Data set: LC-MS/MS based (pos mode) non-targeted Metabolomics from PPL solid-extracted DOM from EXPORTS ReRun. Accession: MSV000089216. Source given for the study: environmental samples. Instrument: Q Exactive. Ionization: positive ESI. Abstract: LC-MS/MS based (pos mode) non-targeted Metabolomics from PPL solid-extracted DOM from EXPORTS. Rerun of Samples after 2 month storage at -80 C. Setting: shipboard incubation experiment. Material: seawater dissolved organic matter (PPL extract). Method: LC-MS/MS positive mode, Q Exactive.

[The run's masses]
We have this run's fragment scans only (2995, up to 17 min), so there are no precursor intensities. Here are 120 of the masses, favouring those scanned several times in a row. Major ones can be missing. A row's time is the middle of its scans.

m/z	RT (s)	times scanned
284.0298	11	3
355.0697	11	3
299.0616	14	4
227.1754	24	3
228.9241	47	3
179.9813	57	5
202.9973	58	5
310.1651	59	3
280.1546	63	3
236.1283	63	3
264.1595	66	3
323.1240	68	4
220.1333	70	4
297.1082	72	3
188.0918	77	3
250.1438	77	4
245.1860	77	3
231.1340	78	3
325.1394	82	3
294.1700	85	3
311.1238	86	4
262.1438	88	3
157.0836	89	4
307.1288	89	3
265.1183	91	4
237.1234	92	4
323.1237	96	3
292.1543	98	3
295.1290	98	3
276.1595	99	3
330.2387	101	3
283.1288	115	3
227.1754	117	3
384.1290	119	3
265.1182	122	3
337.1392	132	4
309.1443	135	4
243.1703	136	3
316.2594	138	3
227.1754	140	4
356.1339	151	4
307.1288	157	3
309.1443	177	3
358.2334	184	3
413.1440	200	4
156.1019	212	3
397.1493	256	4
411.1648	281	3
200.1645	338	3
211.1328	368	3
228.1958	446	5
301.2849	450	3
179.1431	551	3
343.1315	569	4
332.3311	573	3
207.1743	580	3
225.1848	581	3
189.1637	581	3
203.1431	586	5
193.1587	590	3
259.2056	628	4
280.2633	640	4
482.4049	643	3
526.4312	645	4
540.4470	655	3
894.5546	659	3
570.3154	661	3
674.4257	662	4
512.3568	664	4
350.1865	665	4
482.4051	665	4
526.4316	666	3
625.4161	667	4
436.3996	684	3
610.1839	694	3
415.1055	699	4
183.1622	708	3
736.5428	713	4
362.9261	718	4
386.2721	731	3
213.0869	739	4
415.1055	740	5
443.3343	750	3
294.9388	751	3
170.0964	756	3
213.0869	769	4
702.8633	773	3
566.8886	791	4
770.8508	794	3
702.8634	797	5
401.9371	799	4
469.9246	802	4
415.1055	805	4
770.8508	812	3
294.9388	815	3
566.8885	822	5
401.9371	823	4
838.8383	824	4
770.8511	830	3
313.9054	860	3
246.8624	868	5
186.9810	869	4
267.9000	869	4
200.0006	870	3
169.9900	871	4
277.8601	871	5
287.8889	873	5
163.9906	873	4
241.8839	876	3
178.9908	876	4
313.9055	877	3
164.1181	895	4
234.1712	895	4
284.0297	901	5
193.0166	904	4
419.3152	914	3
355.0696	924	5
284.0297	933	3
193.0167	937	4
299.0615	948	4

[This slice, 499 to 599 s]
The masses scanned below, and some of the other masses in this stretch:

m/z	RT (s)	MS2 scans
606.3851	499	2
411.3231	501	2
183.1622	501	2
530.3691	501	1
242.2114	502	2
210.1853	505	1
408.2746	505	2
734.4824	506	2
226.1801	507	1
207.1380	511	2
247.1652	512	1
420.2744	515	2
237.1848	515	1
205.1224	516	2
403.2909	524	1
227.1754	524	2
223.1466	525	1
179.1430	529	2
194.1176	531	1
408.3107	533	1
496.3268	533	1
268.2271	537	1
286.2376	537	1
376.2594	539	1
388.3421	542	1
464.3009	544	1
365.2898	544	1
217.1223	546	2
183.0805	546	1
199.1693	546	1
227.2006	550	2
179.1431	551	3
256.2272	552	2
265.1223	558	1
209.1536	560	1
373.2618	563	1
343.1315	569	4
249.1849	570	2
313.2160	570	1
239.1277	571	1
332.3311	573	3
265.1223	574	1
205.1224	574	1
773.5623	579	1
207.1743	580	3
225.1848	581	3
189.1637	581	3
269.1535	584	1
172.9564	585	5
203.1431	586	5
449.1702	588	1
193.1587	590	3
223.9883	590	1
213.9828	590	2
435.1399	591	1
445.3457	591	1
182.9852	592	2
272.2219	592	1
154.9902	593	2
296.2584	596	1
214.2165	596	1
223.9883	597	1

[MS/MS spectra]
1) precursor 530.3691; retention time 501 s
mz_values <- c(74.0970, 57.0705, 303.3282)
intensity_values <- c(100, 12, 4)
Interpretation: Ranked ion formulas (unconfirmed): C29H56NO3S2+ 0.53; C28H52NO8+ 0.46. The first would be C29H55NO3S2 as [M+H]+. If C29H56NO3S2+: assigned ions: 74.0970 C4H12N+, 57.0705 C4H9+.

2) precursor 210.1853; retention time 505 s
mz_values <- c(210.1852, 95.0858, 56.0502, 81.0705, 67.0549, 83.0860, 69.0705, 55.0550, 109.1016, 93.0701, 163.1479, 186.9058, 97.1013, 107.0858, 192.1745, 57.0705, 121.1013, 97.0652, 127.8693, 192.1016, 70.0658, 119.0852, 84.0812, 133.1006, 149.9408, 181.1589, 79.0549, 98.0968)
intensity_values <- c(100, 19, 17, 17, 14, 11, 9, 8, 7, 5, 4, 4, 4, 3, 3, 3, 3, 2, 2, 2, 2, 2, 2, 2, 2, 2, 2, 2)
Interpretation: Ion formula C13H24NO+; adduct and structure open.
Annotated peaks: 55.0550 C4H7+ (C9H17NO lost); 56.0502 C3H6N+ (C10H18O lost); 57.0705 C4H9+ (C9H15NO lost); 67.0549 C5H7+ (C8H17NO lost); 69.0705 C5H9+ (C8H15NO lost); 70.0658 C4H8N+ (C9H16O lost); 79.0549 C6H7+ (C7H17NO lost); 81.0705 C6H9+ (C7H15NO lost); 83.0860 C6H11+ (C7H13NO lost); 84.0812 C5H10N+ (C8H14O lost); 93.0701 C7H9+ (C6H15NO lost); 95.0858 C7H11+ (C6H13NO lost); 97.0652 C6H9O+ (C7H15N lost); 97.1013 C7H13+ (C6H11NO lost); 98.0968 C6H12N+ (C7H12O lost); 107.0858 C8H11+ (C5H13NO lost); 109.1016 C8H13+ (C5H11NO lost); 121.1013 C9H13+ (C4H11NO lost); 133.1006 C10H13+; 163.1479 C12H19+ (CH5NO lost); 181.1589 C12H21O+ (CH3N lost); 192.1745 C13H22N+ (H2O lost); 210.1852 C13H24NO+ precursor
Candidates for C13H25NO2 [M+H-H2O]+, with the chance of each: 0.10 13-aminotridec-8-enoic acid, NCCCCC=CCCCCCCC(=O)O; 0.90 something else

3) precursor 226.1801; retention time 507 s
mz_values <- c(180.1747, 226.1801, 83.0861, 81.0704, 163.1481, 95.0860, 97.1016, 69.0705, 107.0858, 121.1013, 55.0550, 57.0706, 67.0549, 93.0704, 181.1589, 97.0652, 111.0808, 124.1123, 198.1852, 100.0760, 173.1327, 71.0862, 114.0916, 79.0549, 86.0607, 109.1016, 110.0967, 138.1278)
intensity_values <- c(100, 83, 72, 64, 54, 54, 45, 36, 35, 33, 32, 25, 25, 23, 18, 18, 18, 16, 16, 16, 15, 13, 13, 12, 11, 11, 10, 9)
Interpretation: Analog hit: FA 13:1;O2 | [M+H-H2O]+ | delta -0.9840 | +HN -O. 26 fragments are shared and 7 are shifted. That gives C13H24NO2+. Suggests O replaced by NH (such as acid to amide). The formula is firmer than the structure.
Annotated peaks: 55.0550 C4H7+ (C9H17NO2 lost); 57.0706 C4H9+ (C9H15NO2 lost); 67.0549 C5H7+ (C8H17NO2 lost); 69.0705 C5H9+ (C8H15NO2 lost); 71.0862 C5H11+ (C8H13NO2 lost); 79.0549 C6H7+ (C7H17NO2 lost); 81.0704 C6H9+ (C7H15NO2 lost); 83.0861 C6H11+ (C7H13NO2 lost); 93.0704 C7H9+ (C6H15NO2 lost); 95.0860 C7H11+ (C6H13NO2 lost); 97.0652 C6H9O+ (C7H15NO lost); 97.1016 C7H13+ (C6H11NO2 lost); 100.0760 C5H10NO+ (C8H14O lost); 107.0858 C8H11+ (C5H13NO2 lost); 109.1016 C8H13+ (C5H11NO2 lost); 110.0967 C7H12N+ (C6H12O2 lost); 111.0808 C7H11O+ (C6H13NO lost); 114.0916 C6H12NO+ (C7H12O lost); 121.1013 C9H13+ (C4H11NO2 lost); 124.1123 C8H14N+ (C5H10O2 lost); 138.1278 C9H16N+ (C4H8O2 lost); 163.1481 C12H19+ (CH5NO2 lost); 180.1747 C12H22N+ (CH2O2 lost); 181.1589 C12H21O+ (CH3NO lost); 226.1801 C13H24NO2+ precursor

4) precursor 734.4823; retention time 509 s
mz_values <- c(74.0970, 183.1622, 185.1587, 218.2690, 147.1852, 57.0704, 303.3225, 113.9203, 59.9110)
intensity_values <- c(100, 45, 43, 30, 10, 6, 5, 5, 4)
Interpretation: Low-mass fragments fit 74.0970 C4H12N+, 57.0704 C4H9+.

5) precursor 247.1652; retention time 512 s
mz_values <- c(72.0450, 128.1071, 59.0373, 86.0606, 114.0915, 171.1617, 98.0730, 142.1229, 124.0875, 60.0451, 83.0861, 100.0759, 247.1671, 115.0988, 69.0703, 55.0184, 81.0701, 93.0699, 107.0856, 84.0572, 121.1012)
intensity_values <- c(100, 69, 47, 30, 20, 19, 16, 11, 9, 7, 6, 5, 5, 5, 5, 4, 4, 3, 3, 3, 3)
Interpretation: Ion C11H23N2O4+, likely [M+H]+ of C11H22N2O4; structure open.
Annotated peaks: 55.0184 C3H3O+ (C8H20N2O3 lost); 60.0451 C2H6NO+ (C9H17NO3 lost); 69.0703 C5H9+ (C6H14N2O4 lost); 72.0450 C3H6NO+ (C8H17NO3 lost); 81.0701 C6H9+ (C5H14N2O4 lost); 83.0861 C6H11+ (C5H12N2O4 lost); 86.0606 C4H8NO+ (C7H15NO3 lost); 100.0759 C5H10NO+ (C6H13NO3 lost); 114.0915 C6H12NO+ (C5H11NO3 lost); 128.1071 C7H14NO+ (C4H9NO3 lost); 142.1229 C8H16NO+ (C3H7NO3 lost); 247.1671 C11H23N2O4+ precursor
Candidates for C11H22N2O4 [M+H]+, with the chance of each: 0.10 NC(=O)CCCCCCCCCCO[N+](=O)[O-] (in silico); 0.90 something else

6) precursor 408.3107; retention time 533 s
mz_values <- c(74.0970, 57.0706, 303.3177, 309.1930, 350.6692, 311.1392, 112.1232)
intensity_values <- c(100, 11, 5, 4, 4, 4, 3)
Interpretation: Ion formula C24H42NO4+; adduct and structure open.
Annotated peaks: 57.0706 C4H9+; 74.0970 C4H12N+

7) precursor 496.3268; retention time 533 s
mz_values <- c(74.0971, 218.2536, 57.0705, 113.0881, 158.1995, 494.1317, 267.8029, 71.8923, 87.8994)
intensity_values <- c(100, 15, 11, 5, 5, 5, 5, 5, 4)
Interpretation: Low-mass fragments fit 74.0971 C4H12N+. Ranked ion formulas (unconfirmed): C27H46NO7+ 0.11.

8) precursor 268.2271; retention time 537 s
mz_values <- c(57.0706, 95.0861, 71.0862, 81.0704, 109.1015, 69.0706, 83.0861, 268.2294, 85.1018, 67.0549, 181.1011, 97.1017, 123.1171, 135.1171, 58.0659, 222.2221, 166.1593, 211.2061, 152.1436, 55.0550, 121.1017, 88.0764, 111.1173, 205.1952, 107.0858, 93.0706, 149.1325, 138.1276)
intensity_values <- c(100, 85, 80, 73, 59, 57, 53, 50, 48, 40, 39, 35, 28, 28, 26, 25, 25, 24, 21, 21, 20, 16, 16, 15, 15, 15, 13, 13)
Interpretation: Ion formula C16H30NO2+; adduct and structure open.
Annotated peaks: 55.0550 C4H7+; 57.0706 C4H9+; 58.0659 C3H8N+; 67.0549 C5H7+; 69.0706 C5H9+ (C11H21NO2 lost); 71.0862 C5H11+ (C11H19NO2 lost); 81.0704 C6H9+ (C10H21NO2 lost); 83.0861 C6H11+ (C10H19NO2 lost); 85.1018 C6H13+ (C10H17NO2 lost); 88.0764 C4H10NO+ (C12H20O lost); 93.0706 C7H9+ (C9H21NO2 lost); 95.0861 C7H11+ (C9H19NO2 lost); 97.1017 C7H13+ (C9H17NO2 lost); 107.0858 C8H11+ (C8H19NO2 lost); 109.1015 C8H13+ (C8H17NO2 lost); 111.1173 C8H15+ (C8H15NO2 lost); 121.1017 C9H13+ (C7H17NO2 lost); 123.1171 C9H15+ (C7H15NO2 lost); 135.1171 C10H15+ (C6H15NO2 lost); 138.1276 C9H16N+ (C7H14O2 lost); 149.1325 C11H17+ (C5H13NO2 lost); 152.1436 C10H18N+ (C6H12O2 lost); 166.1593 C11H20N+ (C5H10O2 lost); 205.1952 C15H25+ (CH5NO2 lost); 211.2061 C14H27O+ (C2H3NO lost); 222.2221 C15H28N+ (CH2O2 lost); 268.2294 C16H30NO2+ precursor
Candidates for C16H31NO3 [M+H-H2O]+, with the chance of each: 0.20 Gly-C14:0, CCCCCCCCCCCCCC(=O)NCC(=O)O; 0.80 something else

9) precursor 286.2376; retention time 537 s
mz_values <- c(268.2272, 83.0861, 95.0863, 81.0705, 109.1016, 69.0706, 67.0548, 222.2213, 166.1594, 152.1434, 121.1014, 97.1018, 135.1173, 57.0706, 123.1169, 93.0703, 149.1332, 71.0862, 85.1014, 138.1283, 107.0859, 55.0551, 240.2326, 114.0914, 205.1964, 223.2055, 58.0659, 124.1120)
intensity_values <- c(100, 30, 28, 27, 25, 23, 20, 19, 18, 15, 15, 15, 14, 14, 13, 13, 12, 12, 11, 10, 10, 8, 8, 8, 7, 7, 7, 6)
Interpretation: [M+H]+ of C16H31NO3; a weak lead is Gly-C14:0, CCCCCCCCCCCCCC(=O)NCC(=O)O or something close to it.
Annotated peaks: 55.0551 C4H7+; 57.0706 C4H9+; 58.0659 C3H8N+; 67.0548 C5H7+; 69.0706 C5H9+; 71.0862 C5H11+; 81.0705 C6H9+; 83.0861 C6H11+; 85.1014 C6H13+; 93.0703 C7H9+; 95.0863 C7H11+ (C9H21NO3 lost); 97.1018 C7H13+ (C9H19NO3 lost); 107.0859 C8H11+; 109.1016 C8H13+ (C8H19NO3 lost); 114.0914 C6H12NO+ (C10H20O2 lost); 121.1014 C9H13+; 123.1169 C9H15+ (C7H17NO3 lost); 124.1120 C8H14N+ (C8H18O3 lost); 135.1173 C10H15+; 138.1283 C9H16N+ (C7H16O3 lost); 149.1332 C11H17+; 152.1434 C10H18N+ (C6H14O3 lost); 166.1594 C11H20N+ (C5H12O3 lost); 205.1964 C15H25+; 222.2213 C15H28N+ (CH2O2 + H2O lost); 223.2055 C15H27O+ (CH5NO2 lost); 240.2326 C15H30NO+ (CH2O2 lost); 268.2272 C16H30NO2+ (H2O lost)

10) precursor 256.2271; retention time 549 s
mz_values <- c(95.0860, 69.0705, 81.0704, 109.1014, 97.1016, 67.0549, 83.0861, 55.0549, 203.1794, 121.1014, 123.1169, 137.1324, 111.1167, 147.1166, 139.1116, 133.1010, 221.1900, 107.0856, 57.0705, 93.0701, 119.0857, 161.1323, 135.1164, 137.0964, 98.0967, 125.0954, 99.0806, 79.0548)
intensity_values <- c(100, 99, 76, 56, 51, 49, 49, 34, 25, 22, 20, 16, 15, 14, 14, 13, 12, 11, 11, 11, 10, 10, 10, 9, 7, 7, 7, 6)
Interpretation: Ion C15H30NO2+, likely [M+NH4]+ of C15H26O2; structure open.
Annotated peaks: 55.0549 C4H7+; 57.0705 C4H9+ (C11H21NO2 lost); 67.0549 C5H7+ (C10H23NO2 lost); 69.0705 C5H9+ (C10H21NO2 lost); 79.0548 C6H7+; 81.0704 C6H9+ (C9H21NO2 lost); 83.0861 C6H11+ (C9H19NO2 lost); 93.0701 C7H9+; 95.0860 C7H11+ (C8H19NO2 lost); 97.1016 C7H13+ (C8H17NO2 lost); 99.0806 C6H11O+ (C9H19NO lost); 107.0856 C8H11+; 109.1014 C8H13+ (C7H17NO2 lost); 111.1167 C8H15+ (C7H15NO2 lost); 119.0857 C9H11+; 121.1014 C9H13+; 123.1169 C9H15+ (C6H15NO2 lost); 125.0954 C8H13O+ (C7H17NO lost); 133.1010 C10H13+; 135.1164 C10H15+; 137.0964 C9H13O+; 137.1324 C10H17+ (C5H13NO2 lost); 139.1116 C9H15O+ (C6H15NO lost); 161.1323 C12H17+; 203.1794 C15H23+ (2 H2O + NH3 lost); 221.1900 C15H25O+ (H2O + NH3 lost)

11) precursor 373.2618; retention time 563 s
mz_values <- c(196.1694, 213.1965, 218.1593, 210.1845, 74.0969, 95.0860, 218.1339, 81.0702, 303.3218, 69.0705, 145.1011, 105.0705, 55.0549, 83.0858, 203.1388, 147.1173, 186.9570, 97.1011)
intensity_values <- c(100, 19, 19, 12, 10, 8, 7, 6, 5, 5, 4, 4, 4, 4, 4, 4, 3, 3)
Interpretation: Low-mass fragments fit 95.0860 C7H11+, 81.0702 C6H9+, 74.0969 C4H12N+.

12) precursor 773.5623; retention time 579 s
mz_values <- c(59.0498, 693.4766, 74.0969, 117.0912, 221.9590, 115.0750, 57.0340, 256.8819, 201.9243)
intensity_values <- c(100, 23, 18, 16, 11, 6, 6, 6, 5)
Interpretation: Likely CC(O)COC(C)COC(C)COC(C)COC(C)COC(C)COC(C)COC(C)COC(C)COC(C)COC(C)COC(C)COC(C)CO (C39H80O14, [M+H]+).
Annotated peaks: 57.0340 C3H5O+; 59.0498 C3H7O+; 115.0750 C6H11O2+; 117.0912 C6H13O2+
Candidates for C39H80O14 [M+H]+, with the chance of each: 0.74 CC(O)COC(C)COC(C)COC(C)COC(C)COC(C)COC(C)COC(C)COC(C)COC(C)COC(C)COC(C)COC(C)CO; 0.26 something else

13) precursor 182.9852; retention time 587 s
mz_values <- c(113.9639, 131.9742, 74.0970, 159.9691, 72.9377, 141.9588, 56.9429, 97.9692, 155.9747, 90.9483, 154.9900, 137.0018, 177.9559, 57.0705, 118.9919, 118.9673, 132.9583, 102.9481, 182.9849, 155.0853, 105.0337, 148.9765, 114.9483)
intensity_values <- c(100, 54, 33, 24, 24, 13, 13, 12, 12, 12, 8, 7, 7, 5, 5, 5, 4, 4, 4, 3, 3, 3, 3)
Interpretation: Likely inorganic or metal-containing ion.

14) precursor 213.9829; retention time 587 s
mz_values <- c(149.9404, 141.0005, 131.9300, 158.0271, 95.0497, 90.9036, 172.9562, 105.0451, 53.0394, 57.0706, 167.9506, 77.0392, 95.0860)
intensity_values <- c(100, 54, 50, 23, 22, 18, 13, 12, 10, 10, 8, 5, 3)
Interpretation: Likely inorganic or metal-containing ion. A better scan would help confirm this.

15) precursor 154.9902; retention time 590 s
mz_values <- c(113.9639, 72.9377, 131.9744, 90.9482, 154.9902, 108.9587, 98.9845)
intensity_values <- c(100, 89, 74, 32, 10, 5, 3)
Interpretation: Likely inorganic or metal-containing ion.

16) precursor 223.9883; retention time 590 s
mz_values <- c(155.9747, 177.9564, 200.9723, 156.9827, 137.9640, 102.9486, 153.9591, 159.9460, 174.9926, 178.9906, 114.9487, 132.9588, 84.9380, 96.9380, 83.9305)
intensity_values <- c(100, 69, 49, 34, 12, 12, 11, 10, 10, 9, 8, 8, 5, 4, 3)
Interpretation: Likely inorganic or metal-containing ion.

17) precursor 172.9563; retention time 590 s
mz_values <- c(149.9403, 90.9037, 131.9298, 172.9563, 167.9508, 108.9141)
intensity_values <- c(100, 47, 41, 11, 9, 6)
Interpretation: Likely inorganic or metal-containing ion.

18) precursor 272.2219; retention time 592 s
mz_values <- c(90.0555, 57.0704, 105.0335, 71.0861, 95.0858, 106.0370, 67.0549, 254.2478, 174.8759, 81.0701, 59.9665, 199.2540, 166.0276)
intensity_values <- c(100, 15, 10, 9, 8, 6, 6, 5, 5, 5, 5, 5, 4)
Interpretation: Tentatively the lipid FA 12:0 amide of alanine (C15H29NO3, [M+H]+).
Annotated peaks: 57.0704 C4H9+; 67.0549 C5H7+; 71.0861 C5H11+; 81.0701 C6H9+ (C9H21NO3 lost); 90.0555 C3H8NO2+ (C12H22O lost); 95.0858 C7H11+ (C8H19NO3 lost); 105.0335 C7H5O+

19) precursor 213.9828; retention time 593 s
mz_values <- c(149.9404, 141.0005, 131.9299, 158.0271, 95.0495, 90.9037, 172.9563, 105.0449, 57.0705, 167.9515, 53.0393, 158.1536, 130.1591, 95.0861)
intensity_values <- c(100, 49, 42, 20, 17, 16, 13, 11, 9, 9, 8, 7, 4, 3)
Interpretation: Likely inorganic or metal-containing ion. A better scan would help confirm this.

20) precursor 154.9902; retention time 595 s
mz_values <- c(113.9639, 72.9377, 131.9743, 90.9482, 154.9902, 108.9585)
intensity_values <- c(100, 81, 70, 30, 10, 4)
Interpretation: Likely inorganic or metal-containing ion.

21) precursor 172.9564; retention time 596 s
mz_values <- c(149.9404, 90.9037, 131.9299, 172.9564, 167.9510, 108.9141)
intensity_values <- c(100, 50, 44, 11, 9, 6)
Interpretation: Likely inorganic or metal-containing ion.

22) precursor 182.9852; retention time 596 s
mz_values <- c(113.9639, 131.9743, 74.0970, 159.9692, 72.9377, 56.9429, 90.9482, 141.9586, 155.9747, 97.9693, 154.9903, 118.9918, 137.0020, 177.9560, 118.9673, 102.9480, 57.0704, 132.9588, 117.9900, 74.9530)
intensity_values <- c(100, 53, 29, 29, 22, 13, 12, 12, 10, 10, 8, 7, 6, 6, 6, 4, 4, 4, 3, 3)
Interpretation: Likely inorganic or metal-containing ion.

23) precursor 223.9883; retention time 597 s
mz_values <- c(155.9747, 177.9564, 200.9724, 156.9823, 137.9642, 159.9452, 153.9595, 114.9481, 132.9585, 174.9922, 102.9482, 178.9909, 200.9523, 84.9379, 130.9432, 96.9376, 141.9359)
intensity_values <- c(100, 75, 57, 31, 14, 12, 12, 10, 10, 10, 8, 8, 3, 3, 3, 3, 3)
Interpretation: Likely inorganic or metal-containing ion.

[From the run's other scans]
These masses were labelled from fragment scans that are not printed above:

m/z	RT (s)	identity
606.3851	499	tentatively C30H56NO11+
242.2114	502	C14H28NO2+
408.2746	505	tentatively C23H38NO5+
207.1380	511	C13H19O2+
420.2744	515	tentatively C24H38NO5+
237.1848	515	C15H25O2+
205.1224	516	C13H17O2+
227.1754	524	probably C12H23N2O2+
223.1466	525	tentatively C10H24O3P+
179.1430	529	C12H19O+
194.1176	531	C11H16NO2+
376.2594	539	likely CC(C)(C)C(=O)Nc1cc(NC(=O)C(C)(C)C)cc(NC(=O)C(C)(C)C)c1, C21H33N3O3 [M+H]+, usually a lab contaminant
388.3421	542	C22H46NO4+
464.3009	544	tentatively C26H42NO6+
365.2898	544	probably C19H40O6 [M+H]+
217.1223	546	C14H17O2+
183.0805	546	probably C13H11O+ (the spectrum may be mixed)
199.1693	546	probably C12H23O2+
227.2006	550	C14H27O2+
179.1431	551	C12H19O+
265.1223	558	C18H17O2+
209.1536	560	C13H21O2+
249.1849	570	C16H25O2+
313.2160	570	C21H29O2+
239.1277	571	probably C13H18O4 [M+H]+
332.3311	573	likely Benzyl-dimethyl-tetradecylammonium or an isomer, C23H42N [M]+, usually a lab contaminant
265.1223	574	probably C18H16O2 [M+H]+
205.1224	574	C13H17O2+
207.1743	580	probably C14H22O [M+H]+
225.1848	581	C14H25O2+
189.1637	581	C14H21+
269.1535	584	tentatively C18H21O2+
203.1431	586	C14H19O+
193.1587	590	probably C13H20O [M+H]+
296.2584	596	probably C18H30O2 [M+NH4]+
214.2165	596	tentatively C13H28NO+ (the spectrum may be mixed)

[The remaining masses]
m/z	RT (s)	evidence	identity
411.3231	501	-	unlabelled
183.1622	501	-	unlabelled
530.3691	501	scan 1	unlabelled
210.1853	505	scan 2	C13H24NO+
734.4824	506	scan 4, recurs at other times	unlabelled (perhaps background, or a peak's tail)
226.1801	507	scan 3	C13H24NO2+
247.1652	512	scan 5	probably C11H22N2O4 [M+H]+
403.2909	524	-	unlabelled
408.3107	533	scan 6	C24H42NO4+
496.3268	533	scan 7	unlabelled
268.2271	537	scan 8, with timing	probably [M+H-H2O]+ of the molecule that gives 286.2376 (tentatively Gly-C14:0 or an isomer)
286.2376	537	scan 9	tentatively Gly-C14:0 or an isomer, C16H31NO3 [M+H]+
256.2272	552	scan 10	probably C15H26O2 [M+NH4]+
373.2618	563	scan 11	unlabelled
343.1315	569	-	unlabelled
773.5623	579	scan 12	likely CC(O)COC(C)COC(C)COC(C)COC(C)COC(C)COC(C)COC(C)COC(C)COC(C)COC(C)COC(C)COC(C)CO, C39H80O14 [M+H]+, usually a lab contaminant
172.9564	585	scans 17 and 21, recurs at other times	probably an inorganic or metal-containing ion (perhaps background, or a peak's tail)
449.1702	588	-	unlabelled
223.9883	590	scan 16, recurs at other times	probably an inorganic or metal-containing ion (perhaps background, or a peak's tail)
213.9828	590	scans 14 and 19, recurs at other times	probably an inorganic or metal-containing ion (perhaps background, or a peak's tail)
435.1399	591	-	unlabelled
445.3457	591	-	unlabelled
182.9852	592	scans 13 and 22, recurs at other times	probably an inorganic or metal-containing ion (perhaps background, or a peak's tail)
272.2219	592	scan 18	tentatively FA 12:0 amide of alanine, C15H29NO3 [M+H]+
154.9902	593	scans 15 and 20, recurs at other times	probably an inorganic or metal-containing ion (perhaps background, or a peak's tail)
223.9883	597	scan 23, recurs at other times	probably an inorganic or metal-containing ion (perhaps background, or a peak's tail)

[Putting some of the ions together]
- At 537 s, 2 masses probably come from one molecule, tentatively Gly-C14:0 or an isomer (C16H31NO3): 286.2376 [M+H]+ and 268.2271 [M+H-H2O]+.